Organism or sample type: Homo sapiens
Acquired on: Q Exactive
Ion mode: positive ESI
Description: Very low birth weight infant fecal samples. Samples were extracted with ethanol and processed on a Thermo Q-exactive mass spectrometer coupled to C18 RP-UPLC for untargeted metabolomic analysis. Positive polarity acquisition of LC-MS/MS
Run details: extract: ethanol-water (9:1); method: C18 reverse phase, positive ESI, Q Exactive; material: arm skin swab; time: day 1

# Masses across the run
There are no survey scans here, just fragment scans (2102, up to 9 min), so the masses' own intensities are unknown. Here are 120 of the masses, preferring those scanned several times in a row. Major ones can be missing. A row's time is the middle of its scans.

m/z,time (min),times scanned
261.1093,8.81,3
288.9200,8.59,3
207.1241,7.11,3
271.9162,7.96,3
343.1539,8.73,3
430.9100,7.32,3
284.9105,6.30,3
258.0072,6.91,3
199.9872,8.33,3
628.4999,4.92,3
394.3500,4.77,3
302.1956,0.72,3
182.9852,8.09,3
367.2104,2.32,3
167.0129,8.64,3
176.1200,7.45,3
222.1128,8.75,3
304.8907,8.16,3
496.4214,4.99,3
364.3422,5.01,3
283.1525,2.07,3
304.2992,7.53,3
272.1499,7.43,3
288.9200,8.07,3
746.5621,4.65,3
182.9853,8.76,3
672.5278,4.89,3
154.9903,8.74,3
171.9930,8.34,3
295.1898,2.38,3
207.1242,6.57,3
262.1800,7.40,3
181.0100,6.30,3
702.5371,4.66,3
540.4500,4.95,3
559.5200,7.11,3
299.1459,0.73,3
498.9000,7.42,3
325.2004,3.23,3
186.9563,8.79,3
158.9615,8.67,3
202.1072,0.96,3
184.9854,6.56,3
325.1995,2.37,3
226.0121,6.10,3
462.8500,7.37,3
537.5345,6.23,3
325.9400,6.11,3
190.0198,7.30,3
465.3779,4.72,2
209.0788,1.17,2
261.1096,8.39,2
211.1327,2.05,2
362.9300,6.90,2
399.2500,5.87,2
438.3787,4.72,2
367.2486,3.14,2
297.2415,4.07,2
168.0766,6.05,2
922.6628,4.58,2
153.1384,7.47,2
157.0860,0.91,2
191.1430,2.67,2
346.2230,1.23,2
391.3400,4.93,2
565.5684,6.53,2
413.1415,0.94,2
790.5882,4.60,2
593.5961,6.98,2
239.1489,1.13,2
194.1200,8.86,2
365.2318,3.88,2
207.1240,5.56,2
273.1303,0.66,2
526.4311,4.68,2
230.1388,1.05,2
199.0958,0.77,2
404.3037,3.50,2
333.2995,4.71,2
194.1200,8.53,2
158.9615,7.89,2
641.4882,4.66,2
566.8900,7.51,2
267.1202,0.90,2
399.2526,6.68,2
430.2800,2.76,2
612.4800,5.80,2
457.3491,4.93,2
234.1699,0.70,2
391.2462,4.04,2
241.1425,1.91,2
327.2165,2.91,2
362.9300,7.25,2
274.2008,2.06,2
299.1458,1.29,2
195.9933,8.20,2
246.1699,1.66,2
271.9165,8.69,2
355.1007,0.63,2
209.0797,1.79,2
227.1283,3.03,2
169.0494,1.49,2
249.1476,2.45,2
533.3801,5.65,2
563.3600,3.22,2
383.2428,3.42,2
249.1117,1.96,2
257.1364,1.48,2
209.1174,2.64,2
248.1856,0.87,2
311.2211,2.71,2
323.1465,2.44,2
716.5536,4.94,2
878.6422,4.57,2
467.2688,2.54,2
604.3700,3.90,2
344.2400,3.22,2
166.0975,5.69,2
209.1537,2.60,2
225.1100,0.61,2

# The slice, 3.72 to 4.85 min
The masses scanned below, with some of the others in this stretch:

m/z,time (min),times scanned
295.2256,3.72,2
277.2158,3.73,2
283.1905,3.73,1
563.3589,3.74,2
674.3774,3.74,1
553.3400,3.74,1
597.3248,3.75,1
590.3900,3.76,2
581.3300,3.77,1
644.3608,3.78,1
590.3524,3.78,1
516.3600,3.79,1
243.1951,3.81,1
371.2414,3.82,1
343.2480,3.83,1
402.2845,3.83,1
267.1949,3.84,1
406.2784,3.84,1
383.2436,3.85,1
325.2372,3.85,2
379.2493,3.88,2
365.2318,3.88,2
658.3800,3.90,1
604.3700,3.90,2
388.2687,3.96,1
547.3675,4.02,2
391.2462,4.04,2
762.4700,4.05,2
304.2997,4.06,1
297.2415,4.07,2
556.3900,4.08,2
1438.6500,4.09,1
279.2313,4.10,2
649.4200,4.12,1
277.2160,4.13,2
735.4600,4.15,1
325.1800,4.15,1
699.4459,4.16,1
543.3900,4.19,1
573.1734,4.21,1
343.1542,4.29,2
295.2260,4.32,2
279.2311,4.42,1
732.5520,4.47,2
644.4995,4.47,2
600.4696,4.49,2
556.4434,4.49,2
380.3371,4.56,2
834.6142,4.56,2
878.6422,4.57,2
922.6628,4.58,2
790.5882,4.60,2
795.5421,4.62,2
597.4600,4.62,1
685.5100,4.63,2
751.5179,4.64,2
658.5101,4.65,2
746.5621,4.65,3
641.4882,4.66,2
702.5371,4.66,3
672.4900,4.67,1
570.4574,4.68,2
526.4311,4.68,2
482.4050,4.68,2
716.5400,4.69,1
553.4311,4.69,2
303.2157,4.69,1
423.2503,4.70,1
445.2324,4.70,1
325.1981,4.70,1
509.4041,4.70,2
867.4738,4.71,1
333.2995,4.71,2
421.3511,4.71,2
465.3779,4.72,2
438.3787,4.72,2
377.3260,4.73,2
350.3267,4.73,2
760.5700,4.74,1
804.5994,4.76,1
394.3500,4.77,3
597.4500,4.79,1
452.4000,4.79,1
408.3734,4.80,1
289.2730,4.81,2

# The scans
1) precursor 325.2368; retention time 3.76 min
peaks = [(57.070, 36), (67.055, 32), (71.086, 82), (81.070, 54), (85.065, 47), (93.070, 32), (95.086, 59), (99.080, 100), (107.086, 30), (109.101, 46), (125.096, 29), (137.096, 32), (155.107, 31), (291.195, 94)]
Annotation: Ion formula probably C19H33O4+.
Annotated peaks: 291.195: C18H27O3+; 155.107: C9H15O2+; 137.096: C9H13O+; 109.101: C8H13+; 107.086: C8H11+; 99.080: C6H11O+; 95.086: C7H11+; 93.070: C7H9+; 85.065: C5H9O+; 81.070: C6H9+; 71.086: C5H11+; 67.055: C5H7+; 57.070: C4H9+

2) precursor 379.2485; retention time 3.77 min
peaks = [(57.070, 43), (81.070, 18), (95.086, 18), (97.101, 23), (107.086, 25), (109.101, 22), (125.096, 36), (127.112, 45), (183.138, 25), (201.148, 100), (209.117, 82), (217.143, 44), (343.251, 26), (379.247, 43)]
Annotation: Composition C22H35O5+; not identified further.
Annotated peaks: 379.247: C22H35O5+ (precursor); 217.143: C11H21O4+; 209.117: C12H17O3+; 201.148: C11H21O3+; 183.138: C11H19O2+; 127.112: C8H15O+; 109.101: C8H13+; 107.086: C8H11+; 97.101: C7H13+; 95.086: C7H11+; 81.070: C6H9+; 57.070: C4H9+

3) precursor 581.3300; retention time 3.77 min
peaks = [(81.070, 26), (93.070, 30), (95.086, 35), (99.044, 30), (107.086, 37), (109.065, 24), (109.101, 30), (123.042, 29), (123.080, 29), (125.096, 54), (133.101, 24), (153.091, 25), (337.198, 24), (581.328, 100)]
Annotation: Ion formula probably C29H50NaO10+. This ion alone may not settle the call.
Annotated peaks: 581.328: C29H50NaO10+ (precursor); 337.198: C17H30NaO5+; 153.091: C9H13O2+; 133.101: C10H13+; 123.042: C5H8NaO2+; 109.101: C8H13+; 109.065: C7H9O+; 107.086: C8H11+; 99.044: C5H7O2+; 95.086: C7H11+; 93.070: C7H9+; 81.070: C6H9+

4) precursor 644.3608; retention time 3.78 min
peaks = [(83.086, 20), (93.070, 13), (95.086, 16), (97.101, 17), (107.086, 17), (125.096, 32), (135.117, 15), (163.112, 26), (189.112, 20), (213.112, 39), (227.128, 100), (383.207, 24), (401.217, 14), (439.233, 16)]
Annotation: By mass alone: 135.117 C10H15+, 107.086 C8H11+, 97.101 C7H13+, 95.086 C7H11+, 93.070 C7H9+, 83.086 C6H11+.

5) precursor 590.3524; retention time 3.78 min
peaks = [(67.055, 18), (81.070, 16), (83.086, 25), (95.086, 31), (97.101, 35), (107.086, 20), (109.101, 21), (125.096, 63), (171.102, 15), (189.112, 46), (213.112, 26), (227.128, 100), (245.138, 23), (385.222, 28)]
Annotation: Candidate ion formulas, none certain: C29H52NO11+, score 0.35. By mass alone: 109.101 C8H13+, 107.086 C8H11+, 97.101 C7H13+, 95.086 C7H11+, 83.086 C6H11+, 81.070 C6H9+, 67.055 C5H7+.

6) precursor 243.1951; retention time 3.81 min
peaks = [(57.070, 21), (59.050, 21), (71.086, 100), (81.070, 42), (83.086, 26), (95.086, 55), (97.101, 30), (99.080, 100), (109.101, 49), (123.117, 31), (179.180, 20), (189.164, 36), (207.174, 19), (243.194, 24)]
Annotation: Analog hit: FA 18:1;O2 | [M+H-H2O]+ | delta -54.0470 | -C4H6. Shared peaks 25, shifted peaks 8. Ion formula C14H27O3+. The formula is firmer than the structure.
Annotated peaks: 243.194: C14H27O3+ (precursor); 207.174: C14H23O+ (loss of 2 H2O); 189.164: C14H21+ (loss of 3 H2O); 123.117: C9H15+; 109.101: C8H13+; 99.080: C6H11O+; 97.101: C7H13+; 95.086: C7H11+; 83.086: C6H11+; 81.070: C6H9+; 71.086: C5H11+; 59.050: C3H7O+; 57.070: C4H9+

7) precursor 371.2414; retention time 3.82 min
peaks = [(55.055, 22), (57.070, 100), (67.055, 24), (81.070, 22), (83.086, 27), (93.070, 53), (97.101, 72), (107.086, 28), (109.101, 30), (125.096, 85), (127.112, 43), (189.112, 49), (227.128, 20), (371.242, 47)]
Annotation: Ion formula probably C20H35O6+.
Annotated peaks: 371.242: C20H35O6+ (precursor); 227.128: C12H19O4+; 189.112: C9H17O4+; 127.112: C8H15O+; 109.101: C8H13+; 107.086: C8H11+; 97.101: C7H13+; 93.070: C7H9+; 83.086: C6H11+; 81.070: C6H9+; 67.055: C5H7+; 57.070: C4H9+; 55.055: C4H7+

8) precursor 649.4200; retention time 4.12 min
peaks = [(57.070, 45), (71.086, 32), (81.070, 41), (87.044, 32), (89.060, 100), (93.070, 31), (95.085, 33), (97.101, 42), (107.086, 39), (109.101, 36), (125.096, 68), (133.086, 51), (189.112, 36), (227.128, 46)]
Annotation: By mass alone: 109.101 C8H13+, 107.086 C8H11+, 97.101 C7H13+, 95.085 C7H11+, 93.070 C7H9+, 89.060 C4H9O2+, 87.044 C4H7O2+, 81.070 C6H9+, 71.086 C5H11+, 57.070 C4H9+.

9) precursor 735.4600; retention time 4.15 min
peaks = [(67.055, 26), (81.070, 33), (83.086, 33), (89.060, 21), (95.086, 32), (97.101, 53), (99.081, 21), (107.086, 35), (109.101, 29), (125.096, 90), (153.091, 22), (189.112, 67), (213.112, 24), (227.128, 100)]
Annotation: By mass alone: 109.101 C8H13+, 107.086 C8H11+, 97.101 C7H13+, 95.086 C7H11+, 89.060 C4H9O2+, 83.086 C6H11+, 81.070 C6H9+, 67.055 C5H7+.

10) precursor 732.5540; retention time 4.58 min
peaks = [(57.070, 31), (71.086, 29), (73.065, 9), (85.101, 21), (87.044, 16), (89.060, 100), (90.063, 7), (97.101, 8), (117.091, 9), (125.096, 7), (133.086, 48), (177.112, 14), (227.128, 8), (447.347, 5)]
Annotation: Candidate ion formulas, none certain: C40H79NO8P+, score 0.70. If right, neutral C40H78NO8P, [M+H]+. Assuming C40H79NO8P+: fragment formulas: 227.128 C12H19O4+, 117.091 C6H13O2+, 97.101 C7H13+, 87.044 C4H7O2+, 85.101 C6H13+, 73.065 C4H9O+, 71.086 C5H11+, 57.070 C4H9+.

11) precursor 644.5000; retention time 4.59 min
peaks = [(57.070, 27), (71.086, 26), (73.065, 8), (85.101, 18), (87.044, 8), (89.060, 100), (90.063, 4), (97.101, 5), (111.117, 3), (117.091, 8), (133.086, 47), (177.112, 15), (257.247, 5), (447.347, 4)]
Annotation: By mass alone: 89.060 C4H9O2+, 87.044 C4H7O2+, 85.101 C6H13+, 71.086 C5H11+, 57.070 C4H9+.

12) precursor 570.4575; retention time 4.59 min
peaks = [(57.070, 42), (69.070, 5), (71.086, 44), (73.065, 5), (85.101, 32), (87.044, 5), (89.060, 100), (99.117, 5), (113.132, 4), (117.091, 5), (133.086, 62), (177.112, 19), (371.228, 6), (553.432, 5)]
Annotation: [M+NH4]+ of C29H60O9; a weak lead is CCCCCCCCCCCCCOCCOCCOCCOCCOCCOCCOCCOCCO or something close to it. Class: Organooxygen compounds.
Annotated peaks: 553.432: C29H61O9+ (loss of NH3); 371.228: C16H35O9+; 177.112: C8H17O4+; 133.086: C6H13O3+; 117.091: C6H13O2+; 113.132: C8H17+; 99.117: C7H15+; 89.060: C4H9O2+; 87.044: C4H7O2+; 85.101: C6H13+; 73.065: C4H9O+; 71.086: C5H11+; 69.070: C5H9+; 57.070: C4H9+
Ranked candidates for C29H60O9 [M+NH4]+: CCCCCCCCCCCCCOCCOCCOCCOCCOCCOCCOCCOCCO (41%); CC(C)CCCCCCCCCCOCCOCCOCCOCCOCCOCCOCCOCCO (10%); other (49%)

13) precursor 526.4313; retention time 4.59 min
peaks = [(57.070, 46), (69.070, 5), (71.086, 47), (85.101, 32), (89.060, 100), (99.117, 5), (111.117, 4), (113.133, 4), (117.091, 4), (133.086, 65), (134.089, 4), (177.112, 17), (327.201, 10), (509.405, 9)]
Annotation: [M+NH4]+ of C27H56O8; a weak lead is CCCCCCCCCCCCCOCCOCCOCCOCCOCCOCCOCCO or something close to it.
Annotated peaks: 509.405: C27H57O8+ (loss of NH3); 327.201: C14H31O8+; 117.091: C6H13O2+; 113.133: C8H17+; 111.117: C8H15+; 99.117: C7H15+; 85.101: C6H13+; 71.086: C5H11+; 69.070: C5H9+; 57.070: C4H9+

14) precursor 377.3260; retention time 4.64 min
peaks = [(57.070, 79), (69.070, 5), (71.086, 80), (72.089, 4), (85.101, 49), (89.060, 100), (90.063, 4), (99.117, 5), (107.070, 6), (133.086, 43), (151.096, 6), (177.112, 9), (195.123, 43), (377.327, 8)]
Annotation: [M+H]+ of C21H44O5; a weak lead is 2-[2-[2-(2-tridecoxyethoxy)ethoxy]ethoxy]ethanol, CCCCCCCCCCCCCOCCOCCOCCOCCO or something close to it. Class: Organooxygen compounds.
Annotated peaks: 377.327: C21H45O5+ (precursor); 195.123: C8H19O5+; 151.096: C6H15O4+; 107.070: C4H11O3+; 99.117: C7H15+; 85.101: C6H13+; 71.086: C5H11+; 69.070: C5H9+; 57.070: C4H9+

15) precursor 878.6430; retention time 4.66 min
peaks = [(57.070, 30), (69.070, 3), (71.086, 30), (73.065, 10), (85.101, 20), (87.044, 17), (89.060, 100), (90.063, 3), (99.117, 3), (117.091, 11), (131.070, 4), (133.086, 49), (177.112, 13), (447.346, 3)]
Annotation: [M+NH4]+ of C43H88O16; a weak lead is CCCCCCCCCCCCCOCCOCCOCCOCCOCCOCCOCCOCCOCCOCCOCCOCCOCCOCCOCCO or something close to it. Class: Organooxygen compounds.
Annotated peaks: 177.112: C8H17O4+; 133.086: C6H13O3+; 131.070: C6H11O3+; 117.091: C6H13O2+; 89.060: C4H9O2+; 87.044: C4H7O2+; 85.101: C6H13+; 73.065: C4H9O+; 71.086: C5H11+; 57.070: C4H9+
Ranked candidates for C43H88O16 [M+NH4]+: CCCCCCCCCCCCCOCCOCCOCCOCCOCCOCCOCCOCCOCCOCCOCCOCCOCCOCCOCCO (28%); CC(C)CCCCCCCCCCOCCOCCOCCOCCOCCOCCOCCOCCOCCOCCOCCOCCOCCOCCOCCO (7%); other (65%)

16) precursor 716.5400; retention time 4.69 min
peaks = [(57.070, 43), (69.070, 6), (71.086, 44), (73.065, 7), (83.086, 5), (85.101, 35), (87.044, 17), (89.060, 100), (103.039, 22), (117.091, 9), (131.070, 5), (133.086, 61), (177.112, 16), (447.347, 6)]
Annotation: By mass alone: 103.039 C4H7O3+, 89.060 C4H9O2+, 87.044 C4H7O2+, 85.101 C6H13+, 83.086 C6H11+, 71.086 C5H11+, 69.070 C5H9+, 57.070 C4H9+.

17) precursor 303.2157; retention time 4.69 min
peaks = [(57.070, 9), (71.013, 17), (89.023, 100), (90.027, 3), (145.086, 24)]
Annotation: [M+H]+ of C16H30O5; best candidate, uncertain: dibutyl 2-butoxybutanedioate, CCCCOC(=O)CC(OCCCC)C(=O)OCCCC.
Annotated peaks: 145.086: C7H13O3+; 89.023: C3H5O3+; 71.013: C3H3O2+; 57.070: C4H9+
Ranked candidates for C16H30O5 [M+H]+: dibutyl 2-butoxybutanedioate, CCCCOC(=O)CC(OCCCC)C(=O)OCCCC (60%); bis(2-methylpropyl) 2-(2-methylpropoxy)butanedioate, CC(C)COC(=O)CC(OCC(C)C)C(=O)OCC(C)C (9%); other (31%)

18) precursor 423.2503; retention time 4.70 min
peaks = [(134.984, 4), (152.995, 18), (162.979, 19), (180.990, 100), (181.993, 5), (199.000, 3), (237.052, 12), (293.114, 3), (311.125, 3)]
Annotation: [M+H]+ of C20H39O7P; best candidate, uncertain: dibutyl 2-dibutoxyphosphorylbutanedioate, CCCCOC(=O)CC(C(=O)OCCCC)P(=O)(OCCCC)OCCCC. Class: Organic phosphonic acids and derivatives.
Annotated peaks: 237.052: C8H14O6P+; 180.990: C4H6O6P+; 162.979: C4H4O5P+; 152.995: C3H6O5P+
Ranked candidates for C20H39O7P [M+H]+: dibutyl 2-dibutoxyphosphorylbutanedioate, CCCCOC(=O)CC(C(=O)OCCCC)P(=O)(OCCCC)OCCCC (63%); other (37%)

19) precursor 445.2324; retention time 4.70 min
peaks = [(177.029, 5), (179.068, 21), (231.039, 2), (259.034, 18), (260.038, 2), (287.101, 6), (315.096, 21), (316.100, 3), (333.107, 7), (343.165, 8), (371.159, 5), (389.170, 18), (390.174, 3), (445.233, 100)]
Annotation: Comes out with scan 18, and the two masses fit one molecule, C20H39O7P, as [M+H]+ there and [M+Na]+ here. [M+Na]+ of C20H39O7P; best candidate, uncertain: dibutyl 2-dibutoxyphosphorylbutanedioate, CCCCOC(=O)CC(C(=O)OCCCC)P(=O)(OCCCC)OCCCC. Class: Organic phosphonic acids and derivatives.
Annotated peaks: 445.233: C20H39NaO7P+ (precursor); 389.170: C16H31NaO7P+ (loss of C4H8); 371.159: C16H29NaO6P+ (loss of C4H10O); 333.107: C12H23NaO7P+; 315.096: C12H21NaO6P+; 287.101: C11H21NaO5P+; 259.034: C8H13NaO6P+; 231.039: C7H13NaO5P+; 179.068: C8H12NaO3+; 177.029: C4H11NaO4P+
Ranked candidates for C20H39O7P [M+Na]+: dibutyl 2-dibutoxyphosphorylbutanedioate, CCCCOC(=O)CC(C(=O)OCCCC)P(=O)(OCCCC)OCCCC (54%); CC(C)COC(=O)CC(C(=O)OCC(C)C)P(=O)(OCC(C)C)OCC(C)C (in silico) (6%); other (40%)

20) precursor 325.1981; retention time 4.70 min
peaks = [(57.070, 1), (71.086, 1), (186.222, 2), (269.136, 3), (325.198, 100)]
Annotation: Comes out with scan 17, and the two masses fit one molecule, C16H30O5, as [M+H]+ there and [M+Na]+ here. That would make the ion C16H30NaO5+.
Annotated peaks: 325.198: C16H30NaO5+ (precursor); 269.136: C12H22NaO5+ (loss of C4H8); 71.086: C5H11+; 57.070: C4H9+

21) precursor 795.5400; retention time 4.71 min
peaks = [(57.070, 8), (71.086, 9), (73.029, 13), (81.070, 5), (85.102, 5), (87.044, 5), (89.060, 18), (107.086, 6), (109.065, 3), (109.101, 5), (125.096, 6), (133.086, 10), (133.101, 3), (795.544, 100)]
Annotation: C39H80NaO14+; most likely C39H80O14 as [M+Na]+. No structure assigned. Class: Organooxygen compounds. This ion alone may not settle the call.
Annotated peaks: 795.544: C39H80NaO14+ (precursor); 133.101: C10H13+; 133.086: C6H13O3+; 109.101: C8H13+; 109.065: C7H9O+; 107.086: C8H11+; 89.060: C4H9O2+; 87.044: C4H7O2+; 85.102: C6H13+; 81.070: C6H9+; 73.029: C3H5O2+; 71.086: C5H11+; 57.070: C4H9+

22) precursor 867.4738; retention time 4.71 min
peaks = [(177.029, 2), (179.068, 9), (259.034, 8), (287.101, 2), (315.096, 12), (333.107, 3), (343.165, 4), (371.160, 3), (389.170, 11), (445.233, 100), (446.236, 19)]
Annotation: Comes out with scan 18, and the two masses fit one molecule, C20H39O7P, as [M+H]+ there and [2M+Na]+ here. The ion is then C40H78NaO14P2+.
Annotated peaks: 315.096: C12H21NaO6P+; 259.034: C8H13NaO6P+; 179.068: C8H12NaO3+

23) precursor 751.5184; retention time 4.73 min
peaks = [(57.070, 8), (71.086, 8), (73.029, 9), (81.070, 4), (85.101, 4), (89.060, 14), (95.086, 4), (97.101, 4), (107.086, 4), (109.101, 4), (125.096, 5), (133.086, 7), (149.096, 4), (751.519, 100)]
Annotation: Ion formula probably C37H76NaO13+. This ion alone may not settle the call.
Annotated peaks: 751.519: C37H76NaO13+ (precursor); 149.096: C10H13O+; 133.086: C6H13O3+; 109.101: C8H13+; 107.086: C8H11+; 97.101: C7H13+; 95.086: C7H11+; 89.060: C4H9O2+; 85.101: C6H13+; 81.070: C6H9+; 73.029: C3H5O2+; 71.086: C5H11+; 57.070: C4H9+

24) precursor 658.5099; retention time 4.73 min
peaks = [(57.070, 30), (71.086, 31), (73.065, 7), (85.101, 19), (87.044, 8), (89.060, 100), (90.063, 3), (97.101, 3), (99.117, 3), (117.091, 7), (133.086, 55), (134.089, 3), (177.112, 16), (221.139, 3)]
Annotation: [M+NH4]+ of C33H68O11; a weak lead is C13-Alcohol-10-ethoxylate, CCCCCCCCCCCCCOCCOCCOCCOCCOCCOCCOCCOCCOCCOCCO or something close to it. Class: Organooxygen compounds.
Annotated peaks: 177.112: C8H17O4+; 133.086: C6H13O3+; 117.091: C6H13O2+; 89.060: C4H9O2+; 87.044: C4H7O2+; 85.101: C6H13+; 73.065: C4H9O+; 71.086: C5H11+; 57.070: C4H9+
Ranked candidates for C33H68O11 [M+NH4]+: C13-Alcohol-10-ethoxylate, CCCCCCCCCCCCCOCCOCCOCCOCCOCCOCCOCCOCCOCCOCCO (38%); CC(C)CCCCCCCCCCOCCOCCOCCOCCOCCOCCOCCOCCOCCOCCO (4%); other (58%)

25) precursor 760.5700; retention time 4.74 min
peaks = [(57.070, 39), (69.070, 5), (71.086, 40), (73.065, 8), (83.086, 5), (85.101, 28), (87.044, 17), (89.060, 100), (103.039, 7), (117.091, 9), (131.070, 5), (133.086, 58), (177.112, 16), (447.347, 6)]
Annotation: By mass alone: 103.039 C4H7O3+, 89.060 C4H9O2+, 87.044 C4H7O2+, 85.101 C6H13+, 83.086 C6H11+, 71.086 C5H11+, 69.070 C5H9+, 57.070 C4H9+.

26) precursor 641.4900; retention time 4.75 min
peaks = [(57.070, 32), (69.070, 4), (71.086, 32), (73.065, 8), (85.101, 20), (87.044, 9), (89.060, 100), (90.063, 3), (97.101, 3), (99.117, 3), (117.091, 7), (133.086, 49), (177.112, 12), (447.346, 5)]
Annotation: Elutes with scan 24, and the two masses fit one molecule, C33H68O11, as [M+NH4]+ there and [M+H]+ here. From this scan alone: By mass alone: 89.060 C4H9O2+, 87.044 C4H7O2+, 85.101 C6H13+, 71.086 C5H11+, 57.070 C4H9+.

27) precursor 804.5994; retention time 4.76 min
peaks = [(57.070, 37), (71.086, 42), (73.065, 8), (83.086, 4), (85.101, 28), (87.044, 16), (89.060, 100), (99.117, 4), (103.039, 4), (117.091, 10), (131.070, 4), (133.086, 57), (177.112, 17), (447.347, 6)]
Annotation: [M+NH4]+ of C40H82O14; a weak lead is CCCCCCCCCCCCCCOCCOCCOCCOCCOCCOCCOCCOCCOCCOCCOCCOCCOCCO or something close to it. Class: Organooxygen compounds.
Annotated peaks: 177.112: C8H17O4+; 133.086: C6H13O3+; 131.070: C6H11O3+; 117.091: C6H13O2+; 99.117: C7H15+; 89.060: C4H9O2+; 87.044: C4H7O2+; 85.101: C6H13+; 73.065: C4H9O+; 71.086: C5H11+; 57.070: C4H9+

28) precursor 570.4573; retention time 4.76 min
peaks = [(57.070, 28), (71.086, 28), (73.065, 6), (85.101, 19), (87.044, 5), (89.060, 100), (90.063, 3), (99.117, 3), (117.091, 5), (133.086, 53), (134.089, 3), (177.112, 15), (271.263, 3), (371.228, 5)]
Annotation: [M+NH4]+ of C29H60O9; a weak lead is CCCCCCCCCCCCCOCCOCCOCCOCCOCCOCCOCCOCCO or something close to it. Class: Organooxygen compounds.
Annotated peaks: 371.228: C16H35O9+; 177.112: C8H17O4+; 133.086: C6H13O3+; 117.091: C6H13O2+; 89.060: C4H9O2+; 87.044: C4H7O2+; 85.101: C6H13+; 73.065: C4H9O+; 71.086: C5H11+; 57.070: C4H9+
Ranked candidates for C29H60O9 [M+NH4]+: CCCCCCCCCCCCCOCCOCCOCCOCCOCCOCCOCCOCCO (41%); CC(C)CCCCCCCCCCOCCOCCOCCOCCOCCOCCOCCOCCO (10%); other (49%)

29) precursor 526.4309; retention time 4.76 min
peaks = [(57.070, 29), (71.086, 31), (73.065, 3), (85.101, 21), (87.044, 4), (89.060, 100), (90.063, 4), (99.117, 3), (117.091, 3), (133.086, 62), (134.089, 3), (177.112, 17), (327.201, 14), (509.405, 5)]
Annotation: [M+NH4]+ of C27H56O8; a weak lead is CCCCCCCCCCCCCOCCOCCOCCOCCOCCOCCOCCO or something close to it. Class: Organooxygen compounds.
Annotated peaks: 509.405: C27H57O8+ (loss of NH3); 327.201: C14H31O8+; 85.101: C6H13+; 71.086: C5H11+; 57.070: C4H9+

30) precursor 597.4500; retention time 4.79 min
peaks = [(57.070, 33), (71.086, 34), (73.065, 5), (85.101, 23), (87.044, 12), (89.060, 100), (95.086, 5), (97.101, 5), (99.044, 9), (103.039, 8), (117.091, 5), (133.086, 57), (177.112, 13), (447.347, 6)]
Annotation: Candidate ion formulas, none certain: C31H66O8P+, score 0.09. By mass alone: 103.039 C4H7O3+, 97.101 C7H13+, 89.060 C4H9O2+, 87.044 C4H7O2+, 85.101 C6H13+, 71.086 C5H11+, 57.070 C4H9+.

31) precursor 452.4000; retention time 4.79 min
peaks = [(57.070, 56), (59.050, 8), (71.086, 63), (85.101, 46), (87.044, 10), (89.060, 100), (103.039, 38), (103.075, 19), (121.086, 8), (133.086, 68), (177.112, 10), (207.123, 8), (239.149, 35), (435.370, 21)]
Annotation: By mass alone: 103.039 C4H7O3+, 89.060 C4H9O2+, 87.044 C4H7O2+, 85.101 C6H13+, 71.086 C5H11+, 59.050 C3H7O+, 57.070 C4H9+.

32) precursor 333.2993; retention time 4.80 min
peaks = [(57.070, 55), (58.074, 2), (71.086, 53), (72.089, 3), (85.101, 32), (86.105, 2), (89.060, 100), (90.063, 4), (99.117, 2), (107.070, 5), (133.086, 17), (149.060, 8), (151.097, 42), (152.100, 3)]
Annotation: [M+H]+ of C19H40O4; a weak lead is 2-[2-(2-tridecoxyethoxy)ethoxy]ethanol, CCCCCCCCCCCCCOCCOCCOCCO or something close to it. Class: Organooxygen compounds.
Annotated peaks: 151.097: C6H15O4+; 107.070: C4H11O3+; 85.101: C6H13+; 71.086: C5H11+; 57.070: C4H9+

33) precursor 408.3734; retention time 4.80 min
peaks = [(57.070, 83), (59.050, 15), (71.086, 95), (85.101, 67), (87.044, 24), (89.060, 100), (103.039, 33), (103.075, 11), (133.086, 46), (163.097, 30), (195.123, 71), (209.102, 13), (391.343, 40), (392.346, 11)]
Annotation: By mass alone: 103.039 C4H7O3+, 89.060 C4H9O2+, 87.044 C4H7O2+, 85.101 C6H13+, 71.086 C5H11+, 59.050 C3H7O+, 57.070 C4H9+.

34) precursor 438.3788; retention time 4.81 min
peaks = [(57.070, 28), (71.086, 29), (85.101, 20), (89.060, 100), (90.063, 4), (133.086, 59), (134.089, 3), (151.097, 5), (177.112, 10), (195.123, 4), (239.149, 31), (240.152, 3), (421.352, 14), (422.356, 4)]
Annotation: C23H52NO6+; most likely C23H48O6 as [M+NH4]+. No structure assigned. Class: Organooxygen compounds.
Annotated peaks: 421.352: C23H49O6+ (loss of NH3); 239.149: C10H23O6+; 151.097: C6H15O4+; 85.101: C6H13+; 71.086: C5H11+; 57.070: C4H9+

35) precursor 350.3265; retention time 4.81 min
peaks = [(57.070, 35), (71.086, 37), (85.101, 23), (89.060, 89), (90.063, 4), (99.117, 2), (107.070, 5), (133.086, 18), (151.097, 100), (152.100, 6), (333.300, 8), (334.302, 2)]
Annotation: Elutes with scan 32, and the two masses fit one molecule, C19H40O4, as [M+H]+ there and [M+NH4]+ here. [M+NH4]+ of C19H40O4; a weak lead is 2-[2-(2-tridecoxyethoxy)ethoxy]ethanol, CCCCCCCCCCCCCOCCOCCOCCO or something close to it. Class: Organooxygen compounds.
Annotated peaks: 333.300: C19H41O4+ (loss of NH3); 151.097: C6H15O4+; 107.070: C4H11O3+; 85.101: C6H13+; 71.086: C5H11+; 57.070: C4H9+

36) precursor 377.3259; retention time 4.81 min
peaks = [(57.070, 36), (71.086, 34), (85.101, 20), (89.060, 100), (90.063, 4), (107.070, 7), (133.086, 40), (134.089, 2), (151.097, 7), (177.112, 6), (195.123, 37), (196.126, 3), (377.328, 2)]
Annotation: [M+H]+ of C21H44O5; a weak lead is 2-[2-[2-(2-tridecoxyethoxy)ethoxy]ethoxy]ethanol, CCCCCCCCCCCCCOCCOCCOCCOCCO or something close to it. Class: Organooxygen compounds.
Annotated peaks: 377.328: C21H45O5+ (precursor); 195.123: C8H19O5+; 151.097: C6H15O4+; 107.070: C4H11O3+; 85.101: C6H13+; 71.086: C5H11+; 57.070: C4H9+

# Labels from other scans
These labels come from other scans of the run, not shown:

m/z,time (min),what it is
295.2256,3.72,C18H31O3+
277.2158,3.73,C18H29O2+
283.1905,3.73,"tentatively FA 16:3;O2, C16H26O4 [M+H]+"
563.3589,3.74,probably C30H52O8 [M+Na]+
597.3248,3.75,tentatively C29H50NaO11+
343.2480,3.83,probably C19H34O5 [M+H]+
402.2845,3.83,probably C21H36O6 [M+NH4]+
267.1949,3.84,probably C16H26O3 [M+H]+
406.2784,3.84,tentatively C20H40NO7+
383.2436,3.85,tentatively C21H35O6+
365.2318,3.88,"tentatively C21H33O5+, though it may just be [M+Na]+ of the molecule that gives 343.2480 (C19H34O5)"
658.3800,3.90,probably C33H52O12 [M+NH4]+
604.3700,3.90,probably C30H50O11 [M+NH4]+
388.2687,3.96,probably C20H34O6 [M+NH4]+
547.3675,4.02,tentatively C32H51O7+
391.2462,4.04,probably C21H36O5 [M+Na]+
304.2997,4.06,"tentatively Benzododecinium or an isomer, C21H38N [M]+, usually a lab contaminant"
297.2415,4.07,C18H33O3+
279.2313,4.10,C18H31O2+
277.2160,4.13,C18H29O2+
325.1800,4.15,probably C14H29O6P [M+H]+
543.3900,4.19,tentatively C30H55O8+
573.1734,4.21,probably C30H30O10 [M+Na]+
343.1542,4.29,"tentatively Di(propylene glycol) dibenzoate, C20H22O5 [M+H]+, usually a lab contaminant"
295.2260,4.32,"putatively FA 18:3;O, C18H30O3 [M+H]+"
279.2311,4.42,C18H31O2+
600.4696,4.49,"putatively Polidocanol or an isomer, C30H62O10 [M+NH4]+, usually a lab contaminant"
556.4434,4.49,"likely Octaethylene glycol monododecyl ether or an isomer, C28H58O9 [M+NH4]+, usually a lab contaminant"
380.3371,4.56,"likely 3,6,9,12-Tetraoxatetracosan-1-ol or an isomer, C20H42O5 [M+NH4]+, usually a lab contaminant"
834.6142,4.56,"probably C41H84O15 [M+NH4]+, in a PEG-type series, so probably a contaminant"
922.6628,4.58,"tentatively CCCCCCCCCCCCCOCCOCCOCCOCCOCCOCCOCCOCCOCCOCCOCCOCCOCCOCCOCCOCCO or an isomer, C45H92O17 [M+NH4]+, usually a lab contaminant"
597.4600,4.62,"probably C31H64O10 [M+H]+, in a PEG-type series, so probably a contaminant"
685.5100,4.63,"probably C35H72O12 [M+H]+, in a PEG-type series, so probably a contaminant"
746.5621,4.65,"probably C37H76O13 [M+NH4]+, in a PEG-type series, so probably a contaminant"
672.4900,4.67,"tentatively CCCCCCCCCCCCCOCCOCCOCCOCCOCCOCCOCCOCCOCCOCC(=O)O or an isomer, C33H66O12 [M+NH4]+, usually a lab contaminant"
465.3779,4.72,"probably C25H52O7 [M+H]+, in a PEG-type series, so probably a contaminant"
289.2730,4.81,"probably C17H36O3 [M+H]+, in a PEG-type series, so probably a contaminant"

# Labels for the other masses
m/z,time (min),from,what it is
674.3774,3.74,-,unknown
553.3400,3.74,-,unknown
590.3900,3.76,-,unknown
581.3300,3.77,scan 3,tentatively C29H50NaO10+
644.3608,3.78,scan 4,unknown
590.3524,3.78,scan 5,unknown
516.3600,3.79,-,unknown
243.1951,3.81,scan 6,C14H27O3+
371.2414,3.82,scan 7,tentatively C20H35O6+
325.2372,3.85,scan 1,tentatively C19H33O4+
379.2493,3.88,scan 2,C22H35O5+
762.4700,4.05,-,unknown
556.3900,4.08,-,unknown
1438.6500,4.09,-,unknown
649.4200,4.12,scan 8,unknown
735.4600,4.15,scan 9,unknown
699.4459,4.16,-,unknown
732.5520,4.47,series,"probably a PEG-type polymer or detergent, one of a series with steps of C2H4O"
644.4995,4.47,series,"probably a PEG-type polymer or detergent, one of a series with steps of C2H4O"
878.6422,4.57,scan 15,"tentatively CCCCCCCCCCCCCOCCOCCOCCOCCOCCOCCOCCOCCOCCOCCOCCOCCOCCOCCOCCO or an isomer, C43H88O16 [M+NH4]+, usually a lab contaminant"
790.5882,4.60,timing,probably [M+NH4]+ of the molecule that gives 795.5421 (C39H80O14)
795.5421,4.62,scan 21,probably C39H80O14 [M+Na]+
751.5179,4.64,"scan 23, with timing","probably [M+Na]+ of the molecule that gives 746.5621 (C37H76O13), in a PEG-type series, so probably a contaminant"
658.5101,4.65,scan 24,"tentatively C13-Alcohol-10-ethoxylate or an isomer, C33H68O11 [M+NH4]+, usually a lab contaminant"
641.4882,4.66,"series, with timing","probably [M+H]+ of the molecule that gives 658.5101 (tentatively C13-Alcohol-10-ethoxylate or an isomer), usually a lab contaminant"
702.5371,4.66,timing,"probably [M+NH4]+ of the molecule that gives 685.5100 (C35H72O12), in a PEG-type series, so probably a contaminant"
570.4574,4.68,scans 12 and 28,"tentatively CCCCCCCCCCCCCOCCOCCOCCOCCOCCOCCOCCOCCO or an isomer, C29H60O9 [M+NH4]+, usually a lab contaminant"
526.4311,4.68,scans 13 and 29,"tentatively CCCCCCCCCCCCCOCCOCCOCCOCCOCCOCCOCCO or an isomer, C27H56O8 [M+NH4]+, usually a lab contaminant"
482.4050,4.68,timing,"probably [M+NH4]+ of the molecule that gives 465.3779 (C25H52O7), in a PEG-type series, so probably a contaminant"
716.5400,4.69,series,"probably a PEG-type polymer or detergent, one of a series with steps of C2H4O"
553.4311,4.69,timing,"probably [M+H]+ of the molecule that gives 570.4574 (tentatively CCCCCCCCCCCCCOCCOCCOCCOCCOCCOCCOCCOCCO or an isomer), usually a lab contaminant"
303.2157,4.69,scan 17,"tentatively dibutyl 2-butoxybutanedioate, C16H30O5 [M+H]+, usually a lab contaminant"
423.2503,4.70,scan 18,"tentatively dibutyl 2-dibutoxyphosphorylbutanedioate, C20H39O7P [M+H]+, usually a lab contaminant"
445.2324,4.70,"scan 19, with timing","probably [M+Na]+ of the molecule that gives 423.2503 (tentatively dibutyl 2-dibutoxyphosphorylbutanedioate), usually a lab contaminant"
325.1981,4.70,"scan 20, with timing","probably [M+Na]+ of the molecule that gives 303.2157 (tentatively dibutyl 2-butoxybutanedioate), usually a lab contaminant"
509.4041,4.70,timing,"probably [M+H]+ of the molecule that gives 526.4311 (tentatively CCCCCCCCCCCCCOCCOCCOCCOCCOCCOCCOCCO or an isomer), usually a lab contaminant"
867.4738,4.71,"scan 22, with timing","probably [2M+Na]+ of the molecule that gives 423.2503 (tentatively dibutyl 2-dibutoxyphosphorylbutanedioate), usually a lab contaminant"
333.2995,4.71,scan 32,"tentatively 2-[2-(2-tridecoxyethoxy)ethoxy]ethanol or an isomer, C19H40O4 [M+H]+, usually a lab contaminant"
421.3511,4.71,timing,"probably [M+H]+ of the molecule that gives 438.3787 (C23H48O6), in a PEG-type series, so probably a contaminant"
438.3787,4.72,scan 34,"probably C23H48O6 [M+NH4]+, in a PEG-type series, so probably a contaminant"
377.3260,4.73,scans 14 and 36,"tentatively 2-[2-[2-(2-tridecoxyethoxy)ethoxy]ethoxy]ethanol or an isomer, C21H44O5 [M+H]+, usually a lab contaminant"
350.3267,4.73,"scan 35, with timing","probably [M+NH4]+ of the molecule that gives 333.2995 (tentatively 2-[2-(2-tridecoxyethoxy)ethoxy]ethanol or an isomer), usually a lab contaminant"
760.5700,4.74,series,"probably a PEG-type polymer or detergent, one of a series with steps of C2H4O"
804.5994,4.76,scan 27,"tentatively CCCCCCCCCCCCCCOCCOCCOCCOCCOCCOCCOCCOCCOCCOCCOCCOCCOCCO or an isomer, C40H82O14 [M+NH4]+, usually a lab contaminant"
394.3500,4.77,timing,"probably [M+NH4]+ of the molecule that gives 377.3260 (C21H44O5), usually a lab contaminant"
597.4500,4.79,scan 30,unknown
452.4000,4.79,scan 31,unknown
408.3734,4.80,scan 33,unknown

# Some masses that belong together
- At 4.62 min, 2 masses probably come from one molecule, C39H80O14: 795.5421 [M+Na]+ and 790.5882 [M+NH4]+.
- At 4.63 min, 2 masses probably come from one molecule, C35H72O12, in a PEG-type series, so probably a contaminant: 685.5100 [M+H]+ and 702.5371 [M+NH4]+.
- At 4.65 min, 2 masses probably come from one molecule, tentatively C13-Alcohol-10-ethoxylate or an isomer (C33H68O11), usually a lab contaminant: 658.5101 [M+NH4]+ and 641.4882 [M+H]+.
- At 4.65 min, 2 masses probably come from one molecule, C37H76O13, in a PEG-type series, so probably a contaminant: 746.5621 [M+NH4]+ and 751.5179 [M+Na]+.
- At 4.68 min, 2 masses probably come from one molecule, tentatively CCCCCCCCCCCCCOCCOCCOCCOCCOCCOCCOCCOCCO or an isomer (C29H60O9), usually a lab contaminant: 570.4574 [M+NH4]+ and 553.4311 [M+H]+.
- At 4.68 min, 2 masses probably come from one molecule, tentatively CCCCCCCCCCCCCOCCOCCOCCOCCOCCOCCOCCO or an isomer (C27H56O8), usually a lab contaminant: 526.4311 [M+NH4]+ and 509.4041 [M+H]+.
- At 4.69 min, 2 masses probably come from one molecule, tentatively dibutyl 2-butoxybutanedioate (C16H30O5), usually a lab contaminant: 303.2157 [M+H]+ and 325.1981 [M+Na]+.
- At 4.70 min, 3 masses probably come from one molecule, tentatively dibutyl 2-dibutoxyphosphorylbutanedioate (C20H39O7P), usually a lab contaminant: 423.2503 [M+H]+, 445.2324 [M+Na]+ and 867.4738 [2M+Na]+.
- At 4.71 min, 2 masses probably come from one molecule, tentatively 2-[2-(2-tridecoxyethoxy)ethoxy]ethanol or an isomer (C19H40O4), usually a lab contaminant: 333.2995 [M+H]+ and 350.3267 [M+NH4]+.
- At 4.72 min, 2 masses probably come from one molecule, C25H52O7, in a PEG-type series, so probably a contaminant: 465.3779 [M+H]+ and 482.4050 [M+NH4]+.
- At 4.72 min, 2 masses probably come from one molecule, C23H48O6, in a PEG-type series, so probably a contaminant: 438.3787 [M+NH4]+ and 421.3511 [M+H]+.
- At 4.73 min, 2 masses probably come from one molecule, tentatively 2-[2-[2-(2-tridecoxyethoxy)ethoxy]ethoxy]ethanol or an isomer (C21H44O5), usually a lab contaminant: 377.3260 [M+H]+ and 394.3500 [M+NH4]+.